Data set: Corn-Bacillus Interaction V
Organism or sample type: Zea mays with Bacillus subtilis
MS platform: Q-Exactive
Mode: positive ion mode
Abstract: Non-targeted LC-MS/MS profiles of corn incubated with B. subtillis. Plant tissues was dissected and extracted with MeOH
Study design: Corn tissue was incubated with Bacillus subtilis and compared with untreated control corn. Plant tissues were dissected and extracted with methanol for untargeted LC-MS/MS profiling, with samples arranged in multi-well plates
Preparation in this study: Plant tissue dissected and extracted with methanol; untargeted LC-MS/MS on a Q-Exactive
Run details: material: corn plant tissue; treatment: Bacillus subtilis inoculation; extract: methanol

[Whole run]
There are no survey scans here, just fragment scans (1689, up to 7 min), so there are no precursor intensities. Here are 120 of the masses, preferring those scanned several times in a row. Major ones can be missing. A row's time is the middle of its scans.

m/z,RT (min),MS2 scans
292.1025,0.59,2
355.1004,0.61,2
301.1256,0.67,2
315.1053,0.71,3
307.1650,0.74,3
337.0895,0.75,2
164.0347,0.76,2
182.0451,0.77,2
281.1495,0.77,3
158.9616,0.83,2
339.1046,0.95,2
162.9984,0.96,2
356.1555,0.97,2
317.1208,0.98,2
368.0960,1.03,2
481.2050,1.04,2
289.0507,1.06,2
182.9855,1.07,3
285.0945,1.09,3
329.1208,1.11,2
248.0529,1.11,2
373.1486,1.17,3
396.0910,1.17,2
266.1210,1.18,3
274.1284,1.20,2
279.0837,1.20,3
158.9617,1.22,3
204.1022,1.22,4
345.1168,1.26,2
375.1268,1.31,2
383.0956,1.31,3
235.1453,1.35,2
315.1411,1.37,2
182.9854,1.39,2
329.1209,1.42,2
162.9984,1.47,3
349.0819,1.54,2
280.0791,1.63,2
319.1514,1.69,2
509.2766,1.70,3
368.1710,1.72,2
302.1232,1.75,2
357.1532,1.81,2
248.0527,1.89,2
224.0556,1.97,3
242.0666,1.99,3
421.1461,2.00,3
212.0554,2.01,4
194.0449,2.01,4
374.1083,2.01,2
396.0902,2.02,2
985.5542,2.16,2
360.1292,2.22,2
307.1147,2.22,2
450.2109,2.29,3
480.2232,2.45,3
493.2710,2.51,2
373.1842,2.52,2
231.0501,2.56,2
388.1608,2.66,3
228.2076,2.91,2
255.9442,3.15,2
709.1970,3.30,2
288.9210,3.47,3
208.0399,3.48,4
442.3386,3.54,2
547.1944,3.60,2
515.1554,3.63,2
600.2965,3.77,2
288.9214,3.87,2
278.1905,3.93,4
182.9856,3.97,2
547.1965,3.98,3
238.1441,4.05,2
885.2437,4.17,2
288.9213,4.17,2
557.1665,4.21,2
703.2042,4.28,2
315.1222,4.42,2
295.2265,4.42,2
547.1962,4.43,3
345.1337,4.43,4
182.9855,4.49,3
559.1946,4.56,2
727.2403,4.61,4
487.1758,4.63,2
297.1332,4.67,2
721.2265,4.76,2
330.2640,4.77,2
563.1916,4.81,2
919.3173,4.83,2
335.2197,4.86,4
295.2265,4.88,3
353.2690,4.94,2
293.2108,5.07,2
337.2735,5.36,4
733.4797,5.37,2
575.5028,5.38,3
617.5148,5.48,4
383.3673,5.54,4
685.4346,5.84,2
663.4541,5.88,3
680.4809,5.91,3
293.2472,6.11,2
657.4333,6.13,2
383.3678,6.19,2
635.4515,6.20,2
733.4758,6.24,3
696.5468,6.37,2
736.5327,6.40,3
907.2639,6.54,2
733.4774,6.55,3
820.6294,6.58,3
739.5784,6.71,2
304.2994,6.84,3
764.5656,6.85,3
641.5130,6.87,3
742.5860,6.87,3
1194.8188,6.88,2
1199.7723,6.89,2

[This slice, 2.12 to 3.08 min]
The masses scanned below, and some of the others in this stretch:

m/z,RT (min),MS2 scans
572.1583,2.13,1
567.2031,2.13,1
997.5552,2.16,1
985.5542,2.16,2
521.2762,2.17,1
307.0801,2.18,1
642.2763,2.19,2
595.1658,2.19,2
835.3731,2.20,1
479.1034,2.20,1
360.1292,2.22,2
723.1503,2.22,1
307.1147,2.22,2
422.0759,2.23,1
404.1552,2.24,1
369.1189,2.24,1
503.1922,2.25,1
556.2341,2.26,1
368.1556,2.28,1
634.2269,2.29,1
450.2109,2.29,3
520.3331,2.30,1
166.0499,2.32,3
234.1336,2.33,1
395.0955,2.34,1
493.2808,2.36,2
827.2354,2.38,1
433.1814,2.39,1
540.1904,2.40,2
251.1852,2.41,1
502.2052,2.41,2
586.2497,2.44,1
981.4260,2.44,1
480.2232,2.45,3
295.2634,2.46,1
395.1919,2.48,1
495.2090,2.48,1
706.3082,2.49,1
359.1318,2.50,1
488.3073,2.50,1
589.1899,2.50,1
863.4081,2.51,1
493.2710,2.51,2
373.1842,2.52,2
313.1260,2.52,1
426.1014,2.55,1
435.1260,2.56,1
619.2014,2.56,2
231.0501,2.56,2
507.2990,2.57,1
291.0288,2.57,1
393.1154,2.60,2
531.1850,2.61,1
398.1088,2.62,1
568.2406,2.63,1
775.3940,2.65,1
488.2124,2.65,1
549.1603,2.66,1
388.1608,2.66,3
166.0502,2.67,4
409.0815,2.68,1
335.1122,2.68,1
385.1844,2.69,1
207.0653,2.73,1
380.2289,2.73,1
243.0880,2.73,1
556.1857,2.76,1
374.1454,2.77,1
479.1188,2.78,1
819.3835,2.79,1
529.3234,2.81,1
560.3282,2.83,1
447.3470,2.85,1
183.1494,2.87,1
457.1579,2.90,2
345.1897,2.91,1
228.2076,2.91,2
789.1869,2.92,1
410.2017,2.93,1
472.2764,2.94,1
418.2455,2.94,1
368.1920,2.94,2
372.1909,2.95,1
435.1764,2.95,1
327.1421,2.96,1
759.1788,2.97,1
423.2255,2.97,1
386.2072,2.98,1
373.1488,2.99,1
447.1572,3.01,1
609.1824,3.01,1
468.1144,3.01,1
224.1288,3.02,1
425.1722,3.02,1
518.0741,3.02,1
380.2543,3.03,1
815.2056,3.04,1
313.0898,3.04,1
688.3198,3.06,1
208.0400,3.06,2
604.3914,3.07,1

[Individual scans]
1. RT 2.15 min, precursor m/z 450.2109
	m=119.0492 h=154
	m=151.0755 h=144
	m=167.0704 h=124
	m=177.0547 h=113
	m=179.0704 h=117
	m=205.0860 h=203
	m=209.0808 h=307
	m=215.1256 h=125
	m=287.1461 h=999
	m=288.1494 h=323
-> Ion formula probably C23H32NO8+. This scan alone may not settle the call.

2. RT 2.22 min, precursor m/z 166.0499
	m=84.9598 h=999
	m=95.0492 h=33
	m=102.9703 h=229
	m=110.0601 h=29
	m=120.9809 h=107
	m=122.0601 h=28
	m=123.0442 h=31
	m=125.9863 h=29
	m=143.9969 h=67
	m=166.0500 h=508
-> Reads as calcium adduct ion (CaC2H12N3O3+).

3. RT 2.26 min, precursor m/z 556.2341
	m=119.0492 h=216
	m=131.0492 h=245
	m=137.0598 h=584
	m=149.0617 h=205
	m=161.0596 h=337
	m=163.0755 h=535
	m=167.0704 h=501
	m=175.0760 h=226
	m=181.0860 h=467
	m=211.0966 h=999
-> Ranked ion formulas (unconfirmed): C33H34NO7+, score 0.45. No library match.

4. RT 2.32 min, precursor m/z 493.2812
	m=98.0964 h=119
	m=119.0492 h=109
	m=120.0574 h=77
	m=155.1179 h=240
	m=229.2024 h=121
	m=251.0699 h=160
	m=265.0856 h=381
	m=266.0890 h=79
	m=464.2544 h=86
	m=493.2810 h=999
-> Tentatively O=C1C2c3cc(ccc3OC2c2ccc(O)cc2)C2CC(O)=NCCCN1CCCCNCCCN2 or a related isomer (C28H36N4O4, [M+H]+). Class: 2-arylbenzofuran flavonoids.
Peaks: 493.2810: C28H37N4O4+ (precursor) | 464.2544: C27H34N3O4+ (loss of CH3N) | 265.0856: C17H13O3+ | 251.0699: C16H11O3+ | 229.2024: C11H25N4O+ | 155.1179: C8H15N2O+ | 120.0574: C8H8O+• | 119.0492: C8H7O+ | 98.0964: C6H12N+
Possible structures for C28H36N4O4 [M+H]+ (probability): O=C1C2c3cc(ccc3OC2c2ccc(O)cc2)C2CC(O)=NCCCN1CCCCNCCCN2, p=0.35 | O=C1CC2NCCCNCCCCN(CCCN1)C(=O)C=Cc1ccc(O)c(c1)Oc1ccc2cc1, p=0.12 | O=C1CC2NCCCNCCCCN(CCCN1)C(=O)C1c3c(cccc32)OC1c1ccc(O)cc1, p=0.11 | O=C1CC2NCCCCNCCCN(CCCN1)C(=O)C1c3cc2ccc3OC1c1ccc(O)cc1, p=0.06 | something else, p=0.36

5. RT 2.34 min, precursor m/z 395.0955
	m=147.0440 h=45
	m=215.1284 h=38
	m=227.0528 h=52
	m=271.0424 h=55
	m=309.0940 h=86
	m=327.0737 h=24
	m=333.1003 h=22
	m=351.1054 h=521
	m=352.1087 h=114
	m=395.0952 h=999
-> C16H20NaO10+; most likely C16H20O10 as [M+Na]+. No structure assigned.
Peaks: 395.0952: C16H20NaO10+ (precursor) | 351.1054: C15H20NaO8+ (loss of CO2) | 309.0940: C13H18NaO7+ (loss of C3H2O3) | 271.0424: C9H12NaO8+ | 227.0528: C8H12NaO6+ | 147.0440: C9H7O2+
Possible structures for C16H20O10 [M+Na]+ (probability): COc1ccc(OC2OC(COC(=O)CC(=O)O)C(O)C(O)C2O)cc1 (in silico), p=0.16 | something else, p=0.84

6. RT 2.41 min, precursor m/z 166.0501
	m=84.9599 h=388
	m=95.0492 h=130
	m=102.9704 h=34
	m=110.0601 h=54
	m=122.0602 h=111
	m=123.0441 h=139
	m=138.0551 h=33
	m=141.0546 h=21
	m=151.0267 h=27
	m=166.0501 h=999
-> The ion is C8H8NO3+. May be an in-source fragment.
Peaks: 166.0501: C8H8NO3+ (precursor) | 138.0551: C7H8NO2+ (loss of CO) | 123.0441: C7H7O2+ (loss of HNCO) | 122.0602: C7H8NO+ (loss of CO2) | 110.0601: C6H8NO+ (loss of C2O2) | 95.0492: C6H7O+ (loss of C2HNO2)

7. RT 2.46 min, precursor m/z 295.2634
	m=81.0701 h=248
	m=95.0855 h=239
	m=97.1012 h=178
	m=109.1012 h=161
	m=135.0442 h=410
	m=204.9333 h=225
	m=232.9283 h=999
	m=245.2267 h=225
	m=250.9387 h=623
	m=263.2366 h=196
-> Ion formula probably C19H35O2+. Much of the strong signal is not assigned to this ion.

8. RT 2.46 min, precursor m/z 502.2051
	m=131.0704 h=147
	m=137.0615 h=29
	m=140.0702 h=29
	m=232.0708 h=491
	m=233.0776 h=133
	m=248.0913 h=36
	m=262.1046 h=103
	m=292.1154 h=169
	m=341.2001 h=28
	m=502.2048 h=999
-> C24H33NNaO9+; most likely C24H33NO9 as [M+Na]+. No structure assigned. This scan alone may not settle the call.
Peaks: 502.2048: C24H33NNaO9+ (precursor) | 292.1154: C13H19NNaO5+ | 262.1046: C12H17NNaO4+ | 248.0913: C13H14NO4+ | 233.0776: C11H14NaO4+ | 232.0708: C11H13NaO4+• | 140.0702: C7H10NO2+ | 131.0704: C6H11O3+
Possible structures for C24H33NO9 [M+Na]+ (probability): COc1cc(C(NCCO)C(CO)Oc2c(OC)cc(C=CCO)cc2OC)cc(OC)c1O (in silico), p=0.14 | something else, p=0.86

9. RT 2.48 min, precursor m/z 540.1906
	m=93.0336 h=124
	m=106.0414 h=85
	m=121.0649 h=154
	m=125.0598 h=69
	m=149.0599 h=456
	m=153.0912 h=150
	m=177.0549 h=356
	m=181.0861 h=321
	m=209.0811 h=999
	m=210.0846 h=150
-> Low-mass fragments fit 125.0598 C7H9O2+, 121.0649 C8H9O+, 93.0336 C6H5O+. Formula: undetermined. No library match.

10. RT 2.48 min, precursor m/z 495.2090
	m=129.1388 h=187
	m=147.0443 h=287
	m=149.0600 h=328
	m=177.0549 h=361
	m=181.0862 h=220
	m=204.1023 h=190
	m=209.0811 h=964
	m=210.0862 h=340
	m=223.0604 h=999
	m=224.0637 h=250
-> Low-mass fragments fit 129.1388 C7H17N2+. Ranked ion formulas (unconfirmed): C22H31N4O9+, score 0.09. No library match.

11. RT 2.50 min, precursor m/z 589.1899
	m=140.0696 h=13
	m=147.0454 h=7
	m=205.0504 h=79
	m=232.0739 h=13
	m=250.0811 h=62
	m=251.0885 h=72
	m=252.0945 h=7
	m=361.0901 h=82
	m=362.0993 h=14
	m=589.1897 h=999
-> C27H34NaO13+; most likely C27H34O13 as [M+Na]+. No structure assigned.
Peaks: 589.1897: C27H34NaO13+ (precursor) | 251.0885: C11H16NaO5+ | 250.0811: C11H15NaO5+• | 232.0739: C13H12O4+• | 205.0504: C11H9O4+
Possible structures for C27H34O13 [M+Na]+ (probability): COc1cc(C=CC(=O)OCC2OC(Oc3c(OC)cc(CC(O)CO)cc3OC)C(O)C(O)C2O)ccc1O (in silico), p=0.14 | something else, p=0.86

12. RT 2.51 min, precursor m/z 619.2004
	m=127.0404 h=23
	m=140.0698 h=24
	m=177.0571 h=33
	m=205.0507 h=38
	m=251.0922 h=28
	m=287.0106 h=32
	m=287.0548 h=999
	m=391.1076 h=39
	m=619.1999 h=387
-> Ion formula probably C28H36NaO14+. Another ion of the same compound would help confirm this.
Peaks: 619.1999: C28H36NaO14+ (precursor) | 287.0548: C15H11O6+

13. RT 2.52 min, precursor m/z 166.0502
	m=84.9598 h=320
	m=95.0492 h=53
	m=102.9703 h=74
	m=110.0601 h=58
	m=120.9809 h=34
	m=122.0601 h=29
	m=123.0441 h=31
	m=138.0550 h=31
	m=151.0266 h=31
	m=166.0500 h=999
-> Reads as calcium adduct ion (CaC2H12N3O3+).

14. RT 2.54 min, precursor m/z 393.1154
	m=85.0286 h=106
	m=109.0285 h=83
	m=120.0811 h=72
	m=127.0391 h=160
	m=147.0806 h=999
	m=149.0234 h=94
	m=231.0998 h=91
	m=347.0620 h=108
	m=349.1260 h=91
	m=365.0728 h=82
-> Low-mass fragments fit 127.0391 C6H7O3+, 120.0811 C8H10N+, 109.0285 C6H5O2+, 85.0286 C4H5O2+. Formula: undetermined. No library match.

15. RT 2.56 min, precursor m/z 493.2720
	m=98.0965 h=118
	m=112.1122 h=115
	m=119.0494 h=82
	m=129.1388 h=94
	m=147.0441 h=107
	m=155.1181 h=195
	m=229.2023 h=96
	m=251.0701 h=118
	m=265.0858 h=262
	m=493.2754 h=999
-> Low-mass fragments fit 155.1181 C8H15N2O+, 129.1388 C7H17N2+, 112.1122 C7H14N+, 98.0965 C6H12N+. Formula: undetermined. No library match.

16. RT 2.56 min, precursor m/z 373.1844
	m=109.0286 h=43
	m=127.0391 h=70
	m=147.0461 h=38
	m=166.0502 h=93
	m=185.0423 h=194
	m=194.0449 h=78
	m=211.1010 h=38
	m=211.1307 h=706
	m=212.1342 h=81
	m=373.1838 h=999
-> Ion formula probably C16H30NaO8+.
Peaks: 373.1838: C16H30NaO8+ (precursor) | 211.1307: C10H20NaO3+ | 185.0423: C6H10NaO5+ | 127.0391: C6H7O3+ | 109.0286: C6H5O2+

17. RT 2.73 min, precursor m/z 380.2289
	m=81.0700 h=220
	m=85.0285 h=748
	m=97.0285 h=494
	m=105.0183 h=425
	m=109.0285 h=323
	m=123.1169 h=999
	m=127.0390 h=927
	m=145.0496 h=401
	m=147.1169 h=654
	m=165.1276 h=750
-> C17H34NO8+; most likely C17H30O8 as [M+NH4]+. No structure assigned. Class: Fatty Acyls. Another ion of the same compound would help confirm this.
Peaks: 165.1276: C11H17O+ | 147.1169: C11H15+ | 145.0496: C6H9O4+ | 127.0390: C6H7O3+ | 123.1169: C9H15+ | 109.0285: C6H5O2+ | 105.0183: C3H5O4+ | 97.0285: C5H5O2+ | 85.0285: C4H5O2+ | 81.0700: C6H9+

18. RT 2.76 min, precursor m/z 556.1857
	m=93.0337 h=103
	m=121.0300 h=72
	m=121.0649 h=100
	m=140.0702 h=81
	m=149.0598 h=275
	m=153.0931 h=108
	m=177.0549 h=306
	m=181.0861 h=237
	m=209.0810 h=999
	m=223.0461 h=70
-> Ion formula probably C25H34NO11S+.
Peaks: 223.0461: C7H11O8+ | 209.0810: C11H13O4+ | 181.0861: C10H13O3+ | 177.0549: C10H9O3+ | 149.0598: C9H9O2+ | 140.0702: C7H10NO2+ | 121.0649: C8H9O+ | 93.0337: C6H5O+

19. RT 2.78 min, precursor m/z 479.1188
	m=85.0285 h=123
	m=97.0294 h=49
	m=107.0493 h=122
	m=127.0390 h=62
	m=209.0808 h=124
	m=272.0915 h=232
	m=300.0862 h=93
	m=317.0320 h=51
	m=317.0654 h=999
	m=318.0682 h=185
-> The ion is C22H23O12+.
Peaks: 317.0654: C16H13O7+ | 209.0808: C11H13O4+ | 127.0390: C6H7O3+ | 107.0493: C7H7O+ | 97.0294: C5H5O2+ | 85.0285: C4H5O2+

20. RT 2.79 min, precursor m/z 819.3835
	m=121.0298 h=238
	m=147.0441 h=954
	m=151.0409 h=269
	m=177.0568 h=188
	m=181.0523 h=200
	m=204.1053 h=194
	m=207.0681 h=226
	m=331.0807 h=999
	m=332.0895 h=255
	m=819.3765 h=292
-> Formula: undetermined. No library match.

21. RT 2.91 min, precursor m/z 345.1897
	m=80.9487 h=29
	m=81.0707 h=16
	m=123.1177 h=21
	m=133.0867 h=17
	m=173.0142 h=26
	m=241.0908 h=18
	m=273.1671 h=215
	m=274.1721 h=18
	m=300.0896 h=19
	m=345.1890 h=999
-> C15H30NaO7+; most likely C15H30O7 as [M+Na]+. No structure assigned.
Peaks: 345.1890: C15H30NaO7+ (precursor) | 273.1671: C12H26NaO5+ (loss of C3H4O2) | 133.0867: C6H13O3+ | 123.1177: C9H15+ | 81.0707: C6H9+
Possible structures for C15H30O7 [M+Na]+ (probability): CCCCOCCOCCOCCOCCOCCC(=O)O, p=0.49 | something else, p=0.51

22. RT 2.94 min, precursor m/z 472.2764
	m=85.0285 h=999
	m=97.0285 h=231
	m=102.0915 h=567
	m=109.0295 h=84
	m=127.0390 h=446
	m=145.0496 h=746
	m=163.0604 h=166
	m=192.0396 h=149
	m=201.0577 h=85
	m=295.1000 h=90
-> Ion formula probably C20H42NO11+.
Peaks: 163.0604: C6H11O5+ | 145.0496: C6H9O4+ | 127.0390: C6H7O3+ | 97.0285: C5H5O2+ | 85.0285: C4H5O2+

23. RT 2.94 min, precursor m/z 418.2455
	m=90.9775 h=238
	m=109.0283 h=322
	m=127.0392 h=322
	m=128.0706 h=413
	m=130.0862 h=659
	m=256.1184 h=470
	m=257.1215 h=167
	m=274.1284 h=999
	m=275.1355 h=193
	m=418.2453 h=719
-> Low-mass fragments fit 127.0392 C6H7O3+. Ranked ion formulas (unconfirmed): C20H36NO8+, score 0.10. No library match.

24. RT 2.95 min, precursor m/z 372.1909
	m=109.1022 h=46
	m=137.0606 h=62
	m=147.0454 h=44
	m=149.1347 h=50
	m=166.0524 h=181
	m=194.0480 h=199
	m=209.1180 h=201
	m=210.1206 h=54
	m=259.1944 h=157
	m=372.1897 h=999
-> C18H27N3NaO4+; most likely C18H27N3O4 as [M+Na]+. No structure assigned. Another ion of the same compound would help confirm this.
Peaks: 372.1897: C18H27N3NaO4+ (precursor) | 259.1944: C17H25NO+• | 209.1180: C12H17O3+ | 166.0524: C11H6N2+• | 137.0606: C8H9O2+ | 109.1022: C8H13+

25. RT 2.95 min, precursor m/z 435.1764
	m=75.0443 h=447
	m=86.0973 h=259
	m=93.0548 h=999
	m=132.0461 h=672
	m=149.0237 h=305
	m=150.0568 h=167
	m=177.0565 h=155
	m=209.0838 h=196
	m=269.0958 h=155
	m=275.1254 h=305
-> C21H27N2O8+; most likely C21H26N2O8 as [M+H]+. No structure assigned. This scan alone may not settle the call.
Peaks: 275.1254: C11H19N2O6+ | 269.0958: C20H13O+ | 209.0838: C14H11NO+• | 177.0565: C13H7N+• | 149.0237: C8H5O3+ | 93.0548: C3H9O3+ | 86.0973: C5H12N+ | 75.0443: C3H7O2+
Possible structures for C21H26N2O8 [M+H]+ (probability): O=C(Nc1ccc(Cc2ccc(NC(=O)OCC(O)CO)cc2)cc1)OCC(O)CO (in silico), p=0.15 | something else, p=0.85

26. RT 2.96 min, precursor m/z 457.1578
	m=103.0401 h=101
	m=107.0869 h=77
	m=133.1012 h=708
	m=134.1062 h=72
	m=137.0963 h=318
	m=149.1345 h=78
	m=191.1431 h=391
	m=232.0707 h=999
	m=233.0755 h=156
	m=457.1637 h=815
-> Elutes with scan 25, and the two masses fit one molecule, C21H26N2O8, as [M+H]+ there and [M+Na]+ here. From this scan alone: Low-mass fragments fit 137.0963 C9H13O+, 133.1012 C10H13+. Formula: undetermined. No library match.

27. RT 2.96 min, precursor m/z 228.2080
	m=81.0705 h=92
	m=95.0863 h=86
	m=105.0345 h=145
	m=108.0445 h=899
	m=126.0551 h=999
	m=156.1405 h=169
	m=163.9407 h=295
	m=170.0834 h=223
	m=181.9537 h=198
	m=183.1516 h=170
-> Ion formula probably C12H26N3O+. This scan alone may not settle the call.

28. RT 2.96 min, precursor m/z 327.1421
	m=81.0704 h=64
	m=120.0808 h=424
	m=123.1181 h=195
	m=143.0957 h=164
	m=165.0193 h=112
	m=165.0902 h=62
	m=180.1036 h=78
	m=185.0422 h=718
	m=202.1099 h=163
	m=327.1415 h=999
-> Low-mass fragments fit 120.0808 C8H10N+, 81.0704 C6H9+. Commonly read as 120.0808 (phenylalanine immonium), though other structures fit. Formula: undetermined. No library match.

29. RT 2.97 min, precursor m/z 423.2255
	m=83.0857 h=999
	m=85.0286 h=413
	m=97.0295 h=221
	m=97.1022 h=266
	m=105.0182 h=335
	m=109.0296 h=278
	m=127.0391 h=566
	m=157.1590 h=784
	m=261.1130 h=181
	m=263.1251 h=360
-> Low-mass fragments fit 157.1590 C10H21O+, 127.0391 C6H7O3+, 105.0182 C3H5O4+, 85.0286 C4H5O2+, 83.0857 C6H11+. Formula: undetermined. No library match.

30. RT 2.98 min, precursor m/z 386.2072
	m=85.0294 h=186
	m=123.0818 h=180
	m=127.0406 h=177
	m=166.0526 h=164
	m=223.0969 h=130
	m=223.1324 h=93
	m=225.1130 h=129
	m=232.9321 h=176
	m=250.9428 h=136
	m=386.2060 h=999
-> Formula: undetermined. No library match.

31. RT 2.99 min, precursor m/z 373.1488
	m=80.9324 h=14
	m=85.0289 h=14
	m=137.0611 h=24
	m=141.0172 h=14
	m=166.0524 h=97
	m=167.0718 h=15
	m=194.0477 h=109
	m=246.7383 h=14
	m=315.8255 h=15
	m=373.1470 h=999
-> Low-mass fragments fit 85.0289 C4H5O2+. Formula: undetermined. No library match.

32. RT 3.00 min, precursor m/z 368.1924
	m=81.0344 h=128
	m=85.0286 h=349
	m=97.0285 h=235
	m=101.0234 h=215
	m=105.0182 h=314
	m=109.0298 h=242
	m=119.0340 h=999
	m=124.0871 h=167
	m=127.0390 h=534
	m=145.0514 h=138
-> C15H30NO9+; most likely C15H26O9 as [M+NH4]+. No structure assigned.
Peaks: 127.0390: C6H7O3+ | 119.0340: C4H7O4+ | 105.0182: C3H5O4+ | 101.0234: C4H5O3+ | 97.0285: C5H5O2+ | 85.0286: C4H5O2+ | 81.0344: C5H5O+

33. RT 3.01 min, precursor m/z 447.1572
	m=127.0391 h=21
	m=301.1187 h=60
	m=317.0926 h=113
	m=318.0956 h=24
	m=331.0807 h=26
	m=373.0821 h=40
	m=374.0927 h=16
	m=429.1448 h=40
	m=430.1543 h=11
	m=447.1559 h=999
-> C20H28N2NaO6S+; most likely C20H28N2O6S as [M+Na]+. No structure assigned. This scan alone may not settle the call.
Peaks: 447.1559: C20H28N2NaO6S+ (precursor) | 430.1543: C20H27N2NaO5S+• | 429.1448: C20H26N2NaO5S+ (loss of H2O) | 374.0927: C16H19N2NaO5S+• | 373.0821: C16H18N2NaO5S+ (loss of C4H10O) | 317.0926: C14H18N2NaO3S+ | 127.0391: C6H7O3+

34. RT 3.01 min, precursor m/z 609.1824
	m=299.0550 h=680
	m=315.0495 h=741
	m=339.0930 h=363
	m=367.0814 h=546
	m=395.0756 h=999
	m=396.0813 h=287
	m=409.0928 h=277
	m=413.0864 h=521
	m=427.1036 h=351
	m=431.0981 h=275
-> The ion is C28H33O15+.
Peaks: 431.0981: C21H19O10+ | 427.1036: C22H19O9+ | 413.0864: C21H17O9+ | 367.0814: C20H15O7+ | 339.0930: C12H19O11+ | 315.0495: C16H11O7+ | 299.0550: C16H11O6+

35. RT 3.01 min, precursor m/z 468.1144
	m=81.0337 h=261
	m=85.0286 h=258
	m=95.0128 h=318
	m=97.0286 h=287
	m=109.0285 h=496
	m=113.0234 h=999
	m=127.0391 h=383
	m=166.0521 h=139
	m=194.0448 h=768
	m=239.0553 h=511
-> Ion formula probably C20H22NO12+.
Peaks: 239.0553: C11H11O6+ | 194.0448: C9H8NO4+ | 127.0391: C6H7O3+ | 113.0234: C5H5O3+ | 109.0285: C6H5O2+ | 97.0286: C5H5O2+ | 95.0128: C5H3O2+ | 85.0286: C4H5O2+ | 81.0337: C5H5O+
Possible structures for C20H21NO12 [M+H]+ (probability): COc1ccc2c(c1)OC(OC1OC(COC(=O)c3ccco3)C(O)C(O)C1O)C(=O)N2O (in silico), p=0.14 | something else, p=0.86

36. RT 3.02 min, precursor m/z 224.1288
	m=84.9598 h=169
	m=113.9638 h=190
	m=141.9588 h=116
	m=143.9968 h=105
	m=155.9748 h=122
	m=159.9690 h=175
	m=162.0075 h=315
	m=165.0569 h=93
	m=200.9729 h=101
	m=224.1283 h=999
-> Ion formula probably C12H18NO3+. This spectrum alone may not be enough to confirm it. Much of the strong signal is not assigned to this ion.

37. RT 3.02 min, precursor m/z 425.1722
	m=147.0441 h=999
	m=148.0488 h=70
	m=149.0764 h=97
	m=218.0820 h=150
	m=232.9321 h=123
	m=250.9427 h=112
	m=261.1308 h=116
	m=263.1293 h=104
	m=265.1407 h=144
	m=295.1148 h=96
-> Ion formula probably C20H29N2O6S+. Another ion of the same compound would help confirm this.
Peaks: 295.1148: C19H19OS+ | 265.1407: C10H21N2O6+ | 263.1293: C15H19O4+ | 261.1308: C16H21OS+ | 218.0820: C12H12NO3+ | 147.0441: C9H7O2+

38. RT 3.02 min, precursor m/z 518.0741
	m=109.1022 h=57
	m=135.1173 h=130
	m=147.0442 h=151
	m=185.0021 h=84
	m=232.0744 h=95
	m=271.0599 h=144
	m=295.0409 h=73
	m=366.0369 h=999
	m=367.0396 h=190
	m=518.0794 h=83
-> Low-mass fragments fit 135.1173 C10H15+. Formula: undetermined. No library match.

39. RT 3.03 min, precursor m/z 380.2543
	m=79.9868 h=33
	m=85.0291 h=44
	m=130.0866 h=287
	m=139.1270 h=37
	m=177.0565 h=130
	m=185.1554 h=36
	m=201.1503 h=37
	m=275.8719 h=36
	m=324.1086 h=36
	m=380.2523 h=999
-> C18H35N3NaO4+; most likely C18H35N3O4 as [M+Na]+. No structure assigned. Class: Polypeptides. Another ion of the same compound would help confirm this.
Peaks: 380.2523: C18H35N3NaO4+ (precursor) | 201.1503: C14H19N+• | 130.0866: C6H12NO2+ | 85.0291: C4H5O2+

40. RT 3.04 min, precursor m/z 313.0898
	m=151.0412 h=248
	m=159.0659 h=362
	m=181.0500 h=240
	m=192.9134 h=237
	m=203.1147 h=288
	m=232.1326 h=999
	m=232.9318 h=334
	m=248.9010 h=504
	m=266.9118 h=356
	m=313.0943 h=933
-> Formula: undetermined. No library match.

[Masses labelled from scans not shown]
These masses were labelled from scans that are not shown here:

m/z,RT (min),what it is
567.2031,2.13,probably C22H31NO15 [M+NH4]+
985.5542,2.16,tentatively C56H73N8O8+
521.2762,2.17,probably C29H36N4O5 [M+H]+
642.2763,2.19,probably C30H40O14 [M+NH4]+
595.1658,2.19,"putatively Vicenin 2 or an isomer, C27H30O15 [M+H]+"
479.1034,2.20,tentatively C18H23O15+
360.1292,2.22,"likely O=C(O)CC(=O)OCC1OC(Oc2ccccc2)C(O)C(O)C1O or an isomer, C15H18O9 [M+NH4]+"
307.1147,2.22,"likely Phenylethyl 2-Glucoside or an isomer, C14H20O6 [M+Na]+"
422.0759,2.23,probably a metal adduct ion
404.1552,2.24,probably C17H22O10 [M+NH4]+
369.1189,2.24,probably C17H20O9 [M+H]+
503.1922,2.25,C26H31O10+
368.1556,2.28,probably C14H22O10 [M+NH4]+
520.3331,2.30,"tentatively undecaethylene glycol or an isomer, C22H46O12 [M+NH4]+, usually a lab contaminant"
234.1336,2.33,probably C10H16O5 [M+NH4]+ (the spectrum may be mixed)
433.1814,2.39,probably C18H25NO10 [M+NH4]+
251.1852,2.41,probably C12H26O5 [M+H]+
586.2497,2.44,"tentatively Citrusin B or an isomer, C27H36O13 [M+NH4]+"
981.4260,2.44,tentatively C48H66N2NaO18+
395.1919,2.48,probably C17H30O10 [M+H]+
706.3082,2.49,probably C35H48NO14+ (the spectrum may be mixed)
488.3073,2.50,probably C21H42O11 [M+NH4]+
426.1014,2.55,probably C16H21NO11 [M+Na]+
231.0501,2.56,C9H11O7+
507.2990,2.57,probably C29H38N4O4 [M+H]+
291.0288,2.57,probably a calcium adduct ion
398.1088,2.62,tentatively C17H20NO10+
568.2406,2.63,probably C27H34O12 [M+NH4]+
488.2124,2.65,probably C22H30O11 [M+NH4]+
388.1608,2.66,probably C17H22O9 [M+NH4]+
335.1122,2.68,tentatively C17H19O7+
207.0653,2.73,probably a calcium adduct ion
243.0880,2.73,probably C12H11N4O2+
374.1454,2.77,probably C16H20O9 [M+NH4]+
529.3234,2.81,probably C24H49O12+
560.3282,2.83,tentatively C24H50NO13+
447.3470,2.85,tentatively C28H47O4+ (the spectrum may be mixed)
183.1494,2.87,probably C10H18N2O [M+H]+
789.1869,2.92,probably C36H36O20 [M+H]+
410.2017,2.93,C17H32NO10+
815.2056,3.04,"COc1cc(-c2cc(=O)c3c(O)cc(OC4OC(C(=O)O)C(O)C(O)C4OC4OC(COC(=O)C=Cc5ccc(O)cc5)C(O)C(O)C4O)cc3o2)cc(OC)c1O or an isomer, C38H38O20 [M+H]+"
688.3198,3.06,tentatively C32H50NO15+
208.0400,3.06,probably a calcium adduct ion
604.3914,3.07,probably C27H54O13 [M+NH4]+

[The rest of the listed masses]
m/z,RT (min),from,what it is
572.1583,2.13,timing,probably [M+Na]+ of the molecule that gives 567.2031 (C22H31NO15)
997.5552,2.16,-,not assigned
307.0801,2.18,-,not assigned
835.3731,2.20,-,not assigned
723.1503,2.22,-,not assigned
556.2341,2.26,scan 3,not assigned
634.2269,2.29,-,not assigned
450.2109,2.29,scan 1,tentatively C23H32NO8+
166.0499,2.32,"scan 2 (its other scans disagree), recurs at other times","probably a calcium adduct ion (perhaps background, or a peak's tail)"
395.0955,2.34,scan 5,probably C16H20O10 [M+Na]+
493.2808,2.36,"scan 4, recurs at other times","tentatively O=C1C2c3cc(ccc3OC2c2ccc(O)cc2)C2CC(O)=NCCCN1CCCCNCCCN2 or an isomer, C28H36N4O4 [M+H]+ (perhaps background, or a peak's tail)"
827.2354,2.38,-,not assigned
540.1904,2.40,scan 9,not assigned
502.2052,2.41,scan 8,probably C24H33NO9 [M+Na]+
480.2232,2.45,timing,probably [M+H]+ of the molecule that gives 502.2052 (C24H33NO9)
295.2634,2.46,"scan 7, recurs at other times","tentatively C19H35O2+ (the spectrum may be mixed) (perhaps background, or a peak's tail)"
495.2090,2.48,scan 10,not assigned
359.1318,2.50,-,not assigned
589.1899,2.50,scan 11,probably C27H34O13 [M+Na]+
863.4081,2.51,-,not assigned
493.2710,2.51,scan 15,not assigned
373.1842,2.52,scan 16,tentatively C16H30NaO8+
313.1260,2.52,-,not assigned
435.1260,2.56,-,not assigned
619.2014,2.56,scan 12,tentatively C28H36NaO14+
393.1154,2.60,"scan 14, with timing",probably [M+Na]+ of the molecule that gives 388.1608 (C17H22O9)
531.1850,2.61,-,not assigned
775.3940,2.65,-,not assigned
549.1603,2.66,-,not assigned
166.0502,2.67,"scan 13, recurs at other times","probably a calcium adduct ion (perhaps background, or a peak's tail)"
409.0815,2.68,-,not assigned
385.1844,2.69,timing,probably [M+Na]+ of the molecule that gives 380.2289 (C17H30O8)
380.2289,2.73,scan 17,probably C17H30O8 [M+NH4]+
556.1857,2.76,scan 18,tentatively C25H34NO11S+
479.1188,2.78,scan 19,C22H23O12+
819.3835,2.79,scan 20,not assigned
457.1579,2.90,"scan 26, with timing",probably [M+Na]+ of the molecule that gives 435.1764 (C21H26N2O8)
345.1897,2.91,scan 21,probably C15H30O7 [M+Na]+
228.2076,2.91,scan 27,tentatively C12H26N3O+
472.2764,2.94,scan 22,tentatively C20H42NO11+
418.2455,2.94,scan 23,not assigned
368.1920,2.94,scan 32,probably C15H26O9 [M+NH4]+
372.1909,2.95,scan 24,probably C18H27N3O4 [M+Na]+
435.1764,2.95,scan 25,probably C21H26N2O8 [M+H]+
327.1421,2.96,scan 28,not assigned
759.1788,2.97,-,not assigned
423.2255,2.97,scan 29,not assigned
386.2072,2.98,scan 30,not assigned
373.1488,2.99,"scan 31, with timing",probably [M+Na]+ of the molecule that gives 368.1920 (C15H26O9)
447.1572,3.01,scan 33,probably C20H28N2O6S [M+Na]+
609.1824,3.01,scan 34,C28H33O15+
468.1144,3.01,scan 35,tentatively C20H22NO12+
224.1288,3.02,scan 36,tentatively C12H18NO3+ (the spectrum may be mixed)
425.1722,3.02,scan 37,tentatively C20H29N2O6S+
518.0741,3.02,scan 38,not assigned
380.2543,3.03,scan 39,probably C18H35N3O4 [M+Na]+
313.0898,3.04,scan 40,not assigned

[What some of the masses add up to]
- At 2.13 min, 2 masses probably come from one molecule, C22H31NO15: 567.2031 [M+NH4]+ and 572.1583 [M+Na]+.
- At 2.41 min, 2 masses probably come from one molecule, C24H33NO9: 502.2052 [M+Na]+ and 480.2232 [M+H]+.
- At 2.66 min, 2 masses probably come from one molecule, C17H22O9: 388.1608 [M+NH4]+ and 393.1154 [M+Na]+.
- At 2.73 min, 2 masses probably come from one molecule, C17H30O8: 380.2289 [M+NH4]+ and 385.1844 [M+Na]+.
- At 2.94 min, 2 masses probably come from one molecule, C15H26O9: 368.1920 [M+NH4]+ and 373.1488 [M+Na]+.
- At 2.95 min, 2 masses probably come from one molecule, C21H26N2O8: 435.1764 [M+H]+ and 457.1579 [M+Na]+.